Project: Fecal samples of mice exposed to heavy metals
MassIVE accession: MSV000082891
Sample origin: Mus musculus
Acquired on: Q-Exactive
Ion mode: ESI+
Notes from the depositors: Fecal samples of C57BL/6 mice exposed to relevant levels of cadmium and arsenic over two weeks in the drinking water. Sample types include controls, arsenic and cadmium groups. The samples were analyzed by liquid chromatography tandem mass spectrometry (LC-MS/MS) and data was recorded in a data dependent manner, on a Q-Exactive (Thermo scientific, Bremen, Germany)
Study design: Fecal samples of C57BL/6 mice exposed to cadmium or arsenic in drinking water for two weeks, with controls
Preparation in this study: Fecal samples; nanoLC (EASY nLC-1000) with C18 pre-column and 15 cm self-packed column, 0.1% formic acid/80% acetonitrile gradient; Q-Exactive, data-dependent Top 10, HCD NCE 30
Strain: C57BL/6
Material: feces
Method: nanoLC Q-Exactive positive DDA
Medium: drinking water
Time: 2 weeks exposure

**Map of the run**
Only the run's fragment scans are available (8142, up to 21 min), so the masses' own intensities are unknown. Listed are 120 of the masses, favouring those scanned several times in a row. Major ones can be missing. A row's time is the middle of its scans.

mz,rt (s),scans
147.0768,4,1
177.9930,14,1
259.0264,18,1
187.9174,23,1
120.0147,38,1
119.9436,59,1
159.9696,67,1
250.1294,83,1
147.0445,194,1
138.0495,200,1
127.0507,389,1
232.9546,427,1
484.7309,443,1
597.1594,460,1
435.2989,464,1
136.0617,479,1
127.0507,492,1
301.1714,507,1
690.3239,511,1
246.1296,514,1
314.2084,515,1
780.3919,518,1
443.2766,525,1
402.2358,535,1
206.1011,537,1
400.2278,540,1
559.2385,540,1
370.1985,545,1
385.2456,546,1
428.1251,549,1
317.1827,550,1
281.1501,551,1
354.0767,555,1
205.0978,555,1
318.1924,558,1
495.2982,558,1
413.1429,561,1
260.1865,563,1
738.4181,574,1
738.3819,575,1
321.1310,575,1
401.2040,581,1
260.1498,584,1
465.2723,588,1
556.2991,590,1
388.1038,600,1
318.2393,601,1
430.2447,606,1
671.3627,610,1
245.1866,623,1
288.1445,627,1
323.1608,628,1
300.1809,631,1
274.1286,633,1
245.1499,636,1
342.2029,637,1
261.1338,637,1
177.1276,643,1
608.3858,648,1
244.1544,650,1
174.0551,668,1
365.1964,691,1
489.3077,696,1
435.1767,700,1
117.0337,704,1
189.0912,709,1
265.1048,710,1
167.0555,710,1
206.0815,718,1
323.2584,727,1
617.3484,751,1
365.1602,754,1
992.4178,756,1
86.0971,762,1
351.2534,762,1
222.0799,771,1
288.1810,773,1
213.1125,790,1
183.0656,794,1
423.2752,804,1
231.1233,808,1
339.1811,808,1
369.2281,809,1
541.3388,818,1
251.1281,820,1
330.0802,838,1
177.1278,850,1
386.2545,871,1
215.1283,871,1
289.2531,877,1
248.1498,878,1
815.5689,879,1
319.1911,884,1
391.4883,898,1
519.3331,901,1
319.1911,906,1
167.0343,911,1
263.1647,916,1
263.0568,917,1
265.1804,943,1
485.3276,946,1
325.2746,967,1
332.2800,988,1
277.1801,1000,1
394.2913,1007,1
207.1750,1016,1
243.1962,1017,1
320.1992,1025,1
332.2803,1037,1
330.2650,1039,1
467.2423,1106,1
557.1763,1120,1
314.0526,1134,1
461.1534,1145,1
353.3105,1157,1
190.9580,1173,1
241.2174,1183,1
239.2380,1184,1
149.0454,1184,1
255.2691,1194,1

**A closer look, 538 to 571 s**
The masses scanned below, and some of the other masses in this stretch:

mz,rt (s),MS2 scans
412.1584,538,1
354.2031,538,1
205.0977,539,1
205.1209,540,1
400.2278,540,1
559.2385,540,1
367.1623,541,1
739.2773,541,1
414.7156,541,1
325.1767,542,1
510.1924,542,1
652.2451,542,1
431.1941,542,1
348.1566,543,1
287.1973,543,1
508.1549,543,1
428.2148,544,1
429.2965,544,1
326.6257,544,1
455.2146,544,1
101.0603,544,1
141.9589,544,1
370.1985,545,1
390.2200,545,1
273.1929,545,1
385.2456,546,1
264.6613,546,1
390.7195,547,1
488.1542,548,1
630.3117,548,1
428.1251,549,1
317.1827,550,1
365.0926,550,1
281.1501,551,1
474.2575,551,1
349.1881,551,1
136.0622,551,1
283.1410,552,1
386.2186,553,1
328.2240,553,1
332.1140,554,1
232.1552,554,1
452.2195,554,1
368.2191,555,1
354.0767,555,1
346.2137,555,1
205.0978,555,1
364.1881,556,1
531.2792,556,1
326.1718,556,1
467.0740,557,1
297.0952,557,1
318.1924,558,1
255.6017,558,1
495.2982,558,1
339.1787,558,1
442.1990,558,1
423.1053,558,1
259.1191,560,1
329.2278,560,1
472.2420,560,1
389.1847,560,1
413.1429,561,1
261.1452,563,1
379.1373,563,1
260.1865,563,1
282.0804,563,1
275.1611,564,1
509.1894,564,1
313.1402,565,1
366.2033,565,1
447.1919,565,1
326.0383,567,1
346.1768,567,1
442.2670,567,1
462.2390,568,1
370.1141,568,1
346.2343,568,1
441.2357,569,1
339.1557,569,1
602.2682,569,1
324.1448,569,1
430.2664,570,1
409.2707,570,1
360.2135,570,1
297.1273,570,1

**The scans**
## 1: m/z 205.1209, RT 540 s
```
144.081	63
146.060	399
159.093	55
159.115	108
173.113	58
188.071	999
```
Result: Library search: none. No formula scored well. Losses from the precursor: CH2O2 to 159.115. Small ions: 159.093 C10H11N2+, 144.081 C10H10N+.

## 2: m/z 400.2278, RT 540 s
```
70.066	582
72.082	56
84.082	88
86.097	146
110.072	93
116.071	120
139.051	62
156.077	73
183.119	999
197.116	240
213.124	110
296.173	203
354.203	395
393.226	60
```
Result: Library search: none. No formula scored well. Small ions: 156.077 C6H10N3O2+, 139.051 C6H7N2O2+, 116.071 C5H10NO2+, 110.072 C5H8N3+, 86.097 C5H12N+, 84.082 C5H10N+, 72.082 C4H10N+, 70.066 C4H8N+.

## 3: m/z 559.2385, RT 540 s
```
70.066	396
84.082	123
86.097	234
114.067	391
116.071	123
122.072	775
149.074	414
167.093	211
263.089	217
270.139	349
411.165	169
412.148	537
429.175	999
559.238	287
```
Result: Ion C23H39N6O6S2+, likely [M+H]+ of C23H38N6O6S2; structure open.
Candidates for C23H38N6O6S2 [M+H]+, with the chance of each: CC(=C(CCO)SSCCNC(=O)CCNC(=O)C(O)C(C)(C)CO)N(C=O)Cc1cnc(C)nc1N (in silico) 0.10; other 0.90
Peak formulas, by exact mass: 70.066 C4H8N+; 84.082 C5H10N+; 86.097 C5H12N+; 114.067 C4H8N3O+; 122.072 C6H8N3+; 167.093 C7H11N4O+; 412.148 C17H26N5O3S2+; 429.175 C17H29N6O3S2+; 559.238 C23H39N6O6S2+ (precursor)

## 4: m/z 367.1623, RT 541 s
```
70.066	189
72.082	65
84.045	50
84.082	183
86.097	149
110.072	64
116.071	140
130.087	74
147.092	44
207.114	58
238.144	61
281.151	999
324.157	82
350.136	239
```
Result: Best ion formula, uncertain: C16H23N4O6+.
Peak formulas, by exact mass: 70.066 C4H8N+; 72.082 C4H10N+; 84.045 C4H6NO+; 84.082 C5H10N+; 86.097 C5H12N+; 110.072 C5H8N3+; 116.071 C5H10NO2+; 130.087 C6H12NO2+; 147.092 C9H11N2+; 207.114 C11H15N2O2+; 238.144 C13H20NO3+; 281.151 C14H21N2O4+ (C2H2N2O2 lost); 324.157 C15H22N3O5+ (HNCO lost); 350.136 C16H20N3O6+ (NH3 lost)

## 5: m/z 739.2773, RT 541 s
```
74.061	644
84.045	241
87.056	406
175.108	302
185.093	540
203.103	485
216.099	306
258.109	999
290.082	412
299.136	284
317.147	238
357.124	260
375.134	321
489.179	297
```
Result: Ion C27H47N8O12S2+, likely [M+H]+ of C27H46N8O12S2; structure open.
Peak formulas, by exact mass: 74.061 C3H8NO+; 84.045 C4H6NO+; 87.056 C3H7N2O+; 175.108 C7H15N2O3+; 185.093 C8H13N2O3+; 203.103 C8H15N2O4+; 216.099 C8H14N3O4+; 258.109 C10H16N3O5+

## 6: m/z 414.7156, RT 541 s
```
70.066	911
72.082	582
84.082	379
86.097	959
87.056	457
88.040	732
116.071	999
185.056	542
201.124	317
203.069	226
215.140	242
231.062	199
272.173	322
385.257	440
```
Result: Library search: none. No formula scored well. Small ions: 116.071 C5H10NO2+, 88.040 C3H6NO2+, 87.056 C3H7N2O+, 86.097 C5H12N+, 84.082 C5H10N+, 72.082 C4H10N+, 70.066 C4H8N+.

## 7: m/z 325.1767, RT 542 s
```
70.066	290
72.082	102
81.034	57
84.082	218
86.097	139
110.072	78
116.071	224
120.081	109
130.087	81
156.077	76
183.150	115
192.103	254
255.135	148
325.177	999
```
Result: Best ion formula, uncertain: C16H25N2O5+. This spectrum alone may not be enough to confirm it.
Peak formulas, by exact mass: 70.066 C4H8N+; 72.082 C4H10N+; 81.034 C5H5O+; 84.082 C5H10N+; 86.097 C5H12N+; 116.071 C5H10NO2+; 120.081 C8H10N+; 130.087 C6H12NO2+; 183.150 C10H19N2O+; 192.103 C11H14NO2+; 255.135 C12H19N2O4+ (C4H6O lost); 325.177 C16H25N2O5+ (precursor)

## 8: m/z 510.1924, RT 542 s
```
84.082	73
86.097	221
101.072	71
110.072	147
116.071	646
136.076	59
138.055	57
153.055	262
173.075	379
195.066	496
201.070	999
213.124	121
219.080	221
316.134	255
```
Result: Ion C22H29N4O10+, likely [M+H]+ of C22H28N4O10; structure open. What was isolated is the M+1 isotope of that ion.

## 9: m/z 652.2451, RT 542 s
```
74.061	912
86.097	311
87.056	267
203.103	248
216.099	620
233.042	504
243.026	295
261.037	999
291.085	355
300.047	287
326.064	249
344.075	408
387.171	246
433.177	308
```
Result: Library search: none. No formula scored well. Small ions: 87.056 C3H7N2O+, 86.097 C5H12N+, 74.061 C3H8NO+.

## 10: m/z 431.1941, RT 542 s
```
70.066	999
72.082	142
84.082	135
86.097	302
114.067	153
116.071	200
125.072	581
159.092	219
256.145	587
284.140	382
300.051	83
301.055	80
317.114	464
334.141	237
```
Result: Best ion formula, uncertain: C21H27N4O6+.
Peak formulas, by exact mass: 70.066 C4H8N+; 72.082 C4H10N+; 84.082 C5H10N+; 86.097 C5H12N+; 114.067 C4H8N3O+; 116.071 C5H10NO2+; 125.072 C6H9N2O+; 159.092 C10H11N2+; 256.145 C15H18N3O+; 284.140 C16H18N3O2+; 300.051 C15H10NO6+; 317.114 C16H17N2O5+; 334.141 C16H20N3O5+ (C5H7NO lost)

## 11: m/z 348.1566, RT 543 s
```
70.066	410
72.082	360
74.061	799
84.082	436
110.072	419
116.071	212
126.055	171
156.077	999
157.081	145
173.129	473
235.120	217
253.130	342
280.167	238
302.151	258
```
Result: Best ion formula, uncertain: C17H22N3O5+. This ion alone may not settle the call.
Peak formulas, by exact mass: 70.066 C4H8N+; 72.082 C4H10N+; 74.061 C3H8NO+; 84.082 C5H10N+; 110.072 C5H8N3+; 116.071 C5H10NO2+; 126.055 C6H8NO2+; 156.077 C6H10N3O2+; 173.129 C8H17N2O2+; 302.151 C16H20N3O3+ (CH2O2 lost)

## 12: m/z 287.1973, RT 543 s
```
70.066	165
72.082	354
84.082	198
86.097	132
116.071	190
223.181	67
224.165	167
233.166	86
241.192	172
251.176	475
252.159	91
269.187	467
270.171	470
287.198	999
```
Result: Tentatively the lipid FA 10:2;O3 amide of putrescine (C14H26N2O4, [M+H]+).
Peak formulas, by exact mass: 70.066 C4H8N+; 72.082 C4H10N+; 84.082 C5H10N+; 86.097 C5H12N+; 116.071 C5H10NO2+; 223.181 C13H23N2O+ (CH2O2 + H2O lost); 224.165 C13H22NO2+ (CH5NO2 lost); 233.166 C14H21N2O+ (3 H2O lost); 241.192 C13H25N2O2+ (CH2O2 lost); 251.176 C14H23N2O2+ (2 H2O lost); 269.187 C14H25N2O3+ (H2O lost); 270.171 C14H24NO4+ (NH3 lost); 287.198 C14H27N2O4+ (precursor)

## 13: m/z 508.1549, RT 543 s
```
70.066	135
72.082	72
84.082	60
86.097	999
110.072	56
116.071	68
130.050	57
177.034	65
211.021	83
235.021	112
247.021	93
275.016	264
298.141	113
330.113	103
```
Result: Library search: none. Ranked ion formulas (unconfirmed): C26H26N3O6S+, score 0.13. Small ions: 130.050 C5H8NO3+, 116.071 C5H10NO2+, 110.072 C5H8N3+, 86.097 C5H12N+, 84.082 C5H10N+, 72.082 C4H10N+, 70.066 C4H8N+.

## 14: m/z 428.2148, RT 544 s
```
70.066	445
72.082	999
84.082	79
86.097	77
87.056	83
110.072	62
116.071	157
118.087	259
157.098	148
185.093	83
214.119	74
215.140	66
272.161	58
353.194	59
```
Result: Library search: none. Ranked ion formulas (unconfirmed): C18H30N5O7+, score 0.16. Small ions: 118.087 C5H12NO2+, 116.071 C5H10NO2+, 110.072 C5H8N3+, 87.056 C3H7N2O+, 86.097 C5H12N+, 84.082 C5H10N+, 72.082 C4H10N+, 70.066 C4H8N+.

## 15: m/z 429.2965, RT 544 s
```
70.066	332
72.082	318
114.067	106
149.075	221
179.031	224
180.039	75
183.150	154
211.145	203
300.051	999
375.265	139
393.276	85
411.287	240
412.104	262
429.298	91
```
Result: Ion C22H41N2O6+, likely [M+H]+ of C22H40N2O6; structure open. This scan alone may not settle the call.
Peak formulas, by exact mass: 70.066 C4H8N+; 72.082 C4H10N+; 179.031 C4H7N2O6+; 183.150 C10H19N2O+; 211.145 C11H19N2O2+; 375.265 C22H35N2O3+ (3 H2O lost); 393.276 C22H37N2O4+ (2 H2O lost); 411.287 C22H39N2O5+ (H2O lost); 429.298 C22H41N2O6+ (precursor)

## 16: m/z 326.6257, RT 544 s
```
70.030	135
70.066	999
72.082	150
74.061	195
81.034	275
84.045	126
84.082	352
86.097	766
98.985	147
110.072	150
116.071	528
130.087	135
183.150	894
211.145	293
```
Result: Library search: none. No formula scored well. Small ions: 116.071 C5H10NO2+, 110.072 C5H8N3+, 86.097 C5H12N+, 84.082 C5H10N+, 84.045 C4H6NO+, 81.034 C5H5O+, 74.061 C3H8NO+, 72.082 C4H10N+, 70.066 C4H8N+, 70.030 C3H4NO+.

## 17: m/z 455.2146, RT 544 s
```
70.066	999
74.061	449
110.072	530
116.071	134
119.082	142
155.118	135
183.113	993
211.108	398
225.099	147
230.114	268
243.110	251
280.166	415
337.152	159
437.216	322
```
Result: Best ion formula, uncertain: C20H31N4O8+. This ion alone may not settle the call.
Peak formulas, by exact mass: 70.066 C4H8N+; 74.061 C3H8NO+; 110.072 C5H8N3+; 116.071 C5H10NO2+; 119.082 C4H11N2O2+; 155.118 C8H15N2O+; 183.113 C9H15N2O2+; 211.108 C10H15N2O3+; 230.114 C9H16N3O4+; 280.166 C14H22N3O3+; 337.152 C15H21N4O5+

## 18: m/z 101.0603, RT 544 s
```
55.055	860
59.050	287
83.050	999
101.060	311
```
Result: Ion C5H9O2+, likely [M+H]+ of C5H8O2; structure open. Class: Lactones.
Candidates for C5H8O2 [M+H]+, with the chance of each: 5-valerolactone, O=C1CCCCO1 0.24; pent-2-enoic acid, CCC=CC(=O)O 0.09; 4-ethyloxetan-2-one, CCC1CC(=O)O1 0.05; other 0.62
Peak formulas, by exact mass: 55.055 C4H7+ (CH2O2 lost); 59.050 C3H7O+ (C2H2O lost); 83.050 C5H7O+ (H2O lost); 101.060 C5H9O2+ (precursor)

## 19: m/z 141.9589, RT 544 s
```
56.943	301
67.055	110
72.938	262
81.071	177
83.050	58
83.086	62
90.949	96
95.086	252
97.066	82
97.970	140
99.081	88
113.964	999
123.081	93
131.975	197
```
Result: Probably not a sample metabolite as such: iron adduct ion, FeC3H4NO2+.

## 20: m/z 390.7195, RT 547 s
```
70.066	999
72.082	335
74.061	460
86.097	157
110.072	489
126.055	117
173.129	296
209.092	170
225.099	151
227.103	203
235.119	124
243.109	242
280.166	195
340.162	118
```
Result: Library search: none. No formula scored well. Small ions: 110.072 C5H8N3+, 86.097 C5H12N+, 74.061 C3H8NO+, 72.082 C4H10N+, 70.066 C4H8N+.

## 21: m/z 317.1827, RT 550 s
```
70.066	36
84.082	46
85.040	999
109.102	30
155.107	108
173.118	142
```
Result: Best ion formula, uncertain: C13H25N4O5+. This spectrum alone may not be enough to confirm it.
Peak formulas, by exact mass: 84.082 C5H10N+; 85.040 C3H5N2O+; 155.107 C9H15O2+; 173.118 C9H17O3+

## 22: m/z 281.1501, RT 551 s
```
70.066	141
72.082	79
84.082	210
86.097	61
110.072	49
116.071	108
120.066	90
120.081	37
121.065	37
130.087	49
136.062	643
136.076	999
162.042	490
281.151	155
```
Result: [M+H]+ of C14H20N2O4; a weak lead is Tyrosyl-Valine, CC(C)C(NC(=O)C(N)Cc1ccc(O)cc1)C(=O)O or something close to it.
Peak formulas, by exact mass: 70.066 C4H8N+; 72.082 C4H10N+; 84.082 C5H10N+; 86.097 C5H12N+; 116.071 C5H10NO2+; 120.066 C4H10NO3+; 130.087 C6H12NO2+; 136.076 C8H10NO+; 281.151 C14H21N2O4+ (precursor)

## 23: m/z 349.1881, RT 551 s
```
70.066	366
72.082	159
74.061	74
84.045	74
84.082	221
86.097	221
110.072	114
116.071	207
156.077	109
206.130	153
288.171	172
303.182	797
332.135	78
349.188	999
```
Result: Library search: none. Ranked ion formulas (unconfirmed): C17H25N4O4+, score 0.71. If right, neutral C17H24N4O4, [M+H]+. Under C17H25N4O4+: fragment formulas: 303.182 C16H23N4O2+, 288.171 C16H22N3O2+, 206.130 C11H16N3O+, 156.077 C6H10N3O2+, 116.071 C5H10NO2+, 110.072 C5H8N3+, 86.097 C5H12N+, 84.082 C5H10N+, 84.045 C4H6NO+, 74.061 C3H8NO+, 72.082 C4H10N+, 70.066 C4H8N+. Losses from the precursor: CH2O2 to 303.182.

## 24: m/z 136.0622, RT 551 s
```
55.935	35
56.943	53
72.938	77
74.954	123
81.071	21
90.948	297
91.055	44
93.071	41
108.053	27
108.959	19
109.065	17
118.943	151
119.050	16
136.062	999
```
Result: Best ion formula, uncertain: C5H6N5+. May be an in-source fragment.

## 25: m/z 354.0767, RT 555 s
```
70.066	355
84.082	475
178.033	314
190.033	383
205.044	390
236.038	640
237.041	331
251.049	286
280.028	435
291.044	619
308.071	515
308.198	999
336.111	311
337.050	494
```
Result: Ion C14H16N3O6S+, likely [M+H]+ of C14H15N3O6S; structure open.
Peak formulas, by exact mass: 70.066 C4H8N+; 84.082 C5H10N+; 178.033 C9H8NOS+; 190.033 C10H8NOS+; 205.044 C10H9N2OS+; 236.038 C11H10NO3S+; 237.041 C11H9O6+; 251.049 C11H11N2O3S+; 280.028 C12H10NO5S+ (C2H6N2O lost); 291.044 C13H11N2O4S+ (CH5NO2 lost); 308.071 C13H14N3O4S+ (CH2O2 lost); 337.050 C14H13N2O6S+ (NH3 lost)

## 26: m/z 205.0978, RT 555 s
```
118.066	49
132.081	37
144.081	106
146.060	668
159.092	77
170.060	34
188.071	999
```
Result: [M+H]+ of Tryptophan (C11H12N2O2); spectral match. NC(Cc1c[nH]c2ccccc12)C(=O)O The spectrum does not separate it from O=C(O)CNCc1c[nH]c2ccccc12.
Peak formulas, by exact mass: 118.066 C8H8N+ (C3H5NO2 lost); 132.081 C9H10N+ (C2H3NO2 lost); 144.081 C10H10N+ (CH3NO2 lost); 146.060 C9H8NO+ (C2H5NO lost); 159.092 C10H11N2+ (CH2O2 lost); 170.060 C11H8NO+ (H2O + NH3 lost); 188.071 C11H10NO2+ (NH3 lost)

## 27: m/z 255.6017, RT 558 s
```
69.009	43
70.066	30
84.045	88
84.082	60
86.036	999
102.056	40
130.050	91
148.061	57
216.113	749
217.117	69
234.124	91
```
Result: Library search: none. No formula scored well.

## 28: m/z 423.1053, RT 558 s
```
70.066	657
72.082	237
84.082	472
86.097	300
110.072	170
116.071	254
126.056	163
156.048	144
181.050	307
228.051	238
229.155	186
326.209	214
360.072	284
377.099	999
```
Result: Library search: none. No formula scored well. Small ions: 126.056 C6H8NO2+, 116.071 C5H10NO2+, 110.072 C5H8N3+, 86.097 C5H12N+, 84.082 C5H10N+, 72.082 C4H10N+, 70.066 C4H8N+.

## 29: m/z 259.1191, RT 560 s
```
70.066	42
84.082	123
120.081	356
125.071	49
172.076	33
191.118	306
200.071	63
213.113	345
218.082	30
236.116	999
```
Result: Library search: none. No formula scored well. Losses from the precursor: CH2O2 to 213.113. Small ions: 120.081 C8H10N+, 84.082 C5H10N+.

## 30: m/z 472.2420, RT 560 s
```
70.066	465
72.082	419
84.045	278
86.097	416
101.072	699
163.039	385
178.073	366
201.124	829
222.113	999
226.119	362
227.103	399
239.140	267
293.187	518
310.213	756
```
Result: Ion C25H34N3O6+, likely [M+H]+ of C25H33N3O6; structure open.
Candidates for C25H33N3O6 [M+H]+, with the chance of each: O=C(C=Cc1ccc(O)c(O)c1)NCCCCNCCCNC(=O)CCc1ccc(O)c(O)c1 0.19; NCCCCN(CCCNC(=O)CCc1ccc(O)c(O)c1)C(=O)C=Cc1ccc(O)c(O)c1 (in silico) 0.05; other 0.76
Peak formulas, by exact mass: 70.066 C4H8N+; 72.082 C4H10N+; 84.045 C4H6NO+; 86.097 C5H12N+; 101.072 C4H9N2O+; 163.039 C9H7O3+; 178.073 C6H12NO5+; 201.124 C9H17N2O3+; 222.113 C12H16NO3+; 226.119 C10H16N3O3+; 227.103 C10H15N2O4+; 239.140 C12H19N2O3+; 293.187 C16H25N2O3+; 310.213 C16H28N3O3+

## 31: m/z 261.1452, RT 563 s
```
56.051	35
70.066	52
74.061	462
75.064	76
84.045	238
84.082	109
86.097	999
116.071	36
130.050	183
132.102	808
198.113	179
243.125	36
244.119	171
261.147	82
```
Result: [M+H]+ of C11H20N2O5; a weak lead is 2-[[(4S)-4-amino-4-carboxybutanoyl]amino]hexanoic acid, CCCCC(NC(=O)CCC(N)C(=O)O)C(=O)O or something close to it. Class: Carboxylic acids and derivatives.
Peak formulas, by exact mass: 70.066 C4H8N+; 74.061 C3H8NO+; 84.045 C4H6NO+; 84.082 C5H10N+; 86.097 C5H12N+; 130.050 C5H8NO3+; 132.102 C6H14NO2+; 198.113 C10H16NO3+ (CH5NO2 lost); 244.119 C11H18NO5+ (NH3 lost); 261.147 C11H21N2O5+ (precursor)

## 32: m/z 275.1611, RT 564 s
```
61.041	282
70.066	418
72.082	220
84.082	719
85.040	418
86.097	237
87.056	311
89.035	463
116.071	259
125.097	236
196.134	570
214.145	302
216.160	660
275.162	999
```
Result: Best ion formula, uncertain: C12H23N2O5+.
Peak formulas, by exact mass: 70.066 C4H8N+; 72.082 C4H10N+; 84.082 C5H10N+; 85.040 C3H5N2O+; 86.097 C5H12N+; 87.056 C3H7N2O+; 89.035 C2H5N2O2+; 116.071 C5H10NO2+; 125.097 C8H13O+; 196.134 C11H18NO2+ (CH5NO3 lost); 214.145 C11H20NO3+ (CH3NO2 lost); 216.160 C11H22NO3+ (CHNO2 lost); 275.162 C12H23N2O5+ (precursor)

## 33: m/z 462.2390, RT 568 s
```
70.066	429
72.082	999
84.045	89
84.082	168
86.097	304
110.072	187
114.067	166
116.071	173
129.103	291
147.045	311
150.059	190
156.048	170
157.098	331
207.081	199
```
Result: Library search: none. No formula scored well. Small ions: 116.071 C5H10NO2+, 114.067 C4H8N3O+, 110.072 C5H8N3+, 86.097 C5H12N+, 84.082 C5H10N+, 84.045 C4H6NO+, 72.082 C4H10N+, 70.066 C4H8N+.

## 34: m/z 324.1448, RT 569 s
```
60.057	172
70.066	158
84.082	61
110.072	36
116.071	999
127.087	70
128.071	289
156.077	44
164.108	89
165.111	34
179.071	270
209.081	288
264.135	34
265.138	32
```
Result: Ion C16H22NO6+, likely [M+H]+ of C16H21NO6; structure open. Class: Carboxylic acids and derivatives.
Peak formulas, by exact mass: 70.066 C4H8N+; 84.082 C5H10N+; 116.071 C5H10NO2+; 128.071 C6H10NO2+; 164.108 C10H14NO+; 179.071 C10H11O3+; 209.081 C11H13O4+

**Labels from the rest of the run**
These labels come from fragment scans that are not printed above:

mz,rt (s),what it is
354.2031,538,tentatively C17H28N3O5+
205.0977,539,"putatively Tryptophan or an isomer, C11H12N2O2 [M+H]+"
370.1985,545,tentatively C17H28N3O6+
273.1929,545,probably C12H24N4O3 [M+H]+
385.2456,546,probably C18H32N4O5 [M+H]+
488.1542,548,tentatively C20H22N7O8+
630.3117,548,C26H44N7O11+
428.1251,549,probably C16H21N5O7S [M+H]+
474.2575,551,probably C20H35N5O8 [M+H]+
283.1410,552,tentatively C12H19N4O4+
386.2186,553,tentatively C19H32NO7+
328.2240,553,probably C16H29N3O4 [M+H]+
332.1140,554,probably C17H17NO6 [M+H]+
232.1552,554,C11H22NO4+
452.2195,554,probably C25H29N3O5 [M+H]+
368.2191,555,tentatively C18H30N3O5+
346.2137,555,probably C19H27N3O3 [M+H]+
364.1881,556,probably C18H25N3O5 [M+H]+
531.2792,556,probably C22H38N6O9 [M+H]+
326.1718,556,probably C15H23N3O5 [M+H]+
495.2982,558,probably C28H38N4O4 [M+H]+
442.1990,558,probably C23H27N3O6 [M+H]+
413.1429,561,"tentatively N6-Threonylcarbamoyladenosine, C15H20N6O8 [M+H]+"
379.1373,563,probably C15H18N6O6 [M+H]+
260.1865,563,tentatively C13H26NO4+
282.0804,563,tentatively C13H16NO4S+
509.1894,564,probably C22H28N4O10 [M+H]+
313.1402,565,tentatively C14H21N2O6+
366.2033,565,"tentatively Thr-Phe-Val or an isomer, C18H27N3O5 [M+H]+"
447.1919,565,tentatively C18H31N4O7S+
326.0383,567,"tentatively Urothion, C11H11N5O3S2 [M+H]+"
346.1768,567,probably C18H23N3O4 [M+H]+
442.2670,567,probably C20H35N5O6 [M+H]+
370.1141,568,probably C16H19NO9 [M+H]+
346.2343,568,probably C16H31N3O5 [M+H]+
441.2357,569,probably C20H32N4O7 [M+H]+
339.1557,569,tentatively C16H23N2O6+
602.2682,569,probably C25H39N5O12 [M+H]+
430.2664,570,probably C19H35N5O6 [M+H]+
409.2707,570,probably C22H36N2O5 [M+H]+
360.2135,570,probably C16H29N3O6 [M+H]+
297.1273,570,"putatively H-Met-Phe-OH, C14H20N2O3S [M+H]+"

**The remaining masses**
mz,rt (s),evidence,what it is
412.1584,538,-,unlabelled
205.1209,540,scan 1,unlabelled
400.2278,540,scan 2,unlabelled
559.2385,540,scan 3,probably C23H38N6O6S2 [M+H]+
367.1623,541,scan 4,tentatively C16H23N4O6+
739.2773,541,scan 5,probably C27H46N8O12S2 [M+H]+
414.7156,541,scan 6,unlabelled
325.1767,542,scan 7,tentatively C16H25N2O5+
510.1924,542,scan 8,perhaps an isotope peak of C22H29N4O10+
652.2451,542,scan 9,unlabelled
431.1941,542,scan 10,tentatively C21H27N4O6+
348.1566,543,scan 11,tentatively C17H22N3O5+
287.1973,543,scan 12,"tentatively FA 10:2;O3 amide of putrescine, C14H26N2O4 [M+H]+"
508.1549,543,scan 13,unlabelled
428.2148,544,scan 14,unlabelled
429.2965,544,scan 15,probably C22H40N2O6 [M+H]+
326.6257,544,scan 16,unlabelled
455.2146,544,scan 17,tentatively C20H31N4O8+
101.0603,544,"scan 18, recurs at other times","probably C5H8O2 [M+H]+ (perhaps background, or a peak's tail)"
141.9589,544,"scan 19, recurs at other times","probably an iron adduct ion (perhaps background, or a peak's tail)"
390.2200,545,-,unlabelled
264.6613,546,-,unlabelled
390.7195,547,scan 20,unlabelled
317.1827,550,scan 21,tentatively C13H25N4O5+
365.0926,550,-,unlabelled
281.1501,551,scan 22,"tentatively Tyrosyl-Valine or an isomer, C14H20N2O4 [M+H]+"
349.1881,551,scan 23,unlabelled
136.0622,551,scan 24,tentatively C5H6N5+
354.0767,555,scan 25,probably C14H15N3O6S [M+H]+
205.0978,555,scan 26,"putatively Tryptophan or an isomer, C11H12N2O2 [M+H]+"
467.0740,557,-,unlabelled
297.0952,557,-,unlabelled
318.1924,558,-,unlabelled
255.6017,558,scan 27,unlabelled
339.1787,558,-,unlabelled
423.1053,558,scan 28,unlabelled
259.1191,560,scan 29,unlabelled
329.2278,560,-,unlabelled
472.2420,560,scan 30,probably C25H33N3O6 [M+H]+
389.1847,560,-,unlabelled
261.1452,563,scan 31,"tentatively 2-[[(4S)-4-amino-4-carboxybutanoyl]amino]hexanoic acid or an isomer, C11H20N2O5 [M+H]+"
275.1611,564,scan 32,tentatively C12H23N2O5+
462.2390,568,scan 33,unlabelled
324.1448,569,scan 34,probably C16H21NO6 [M+H]+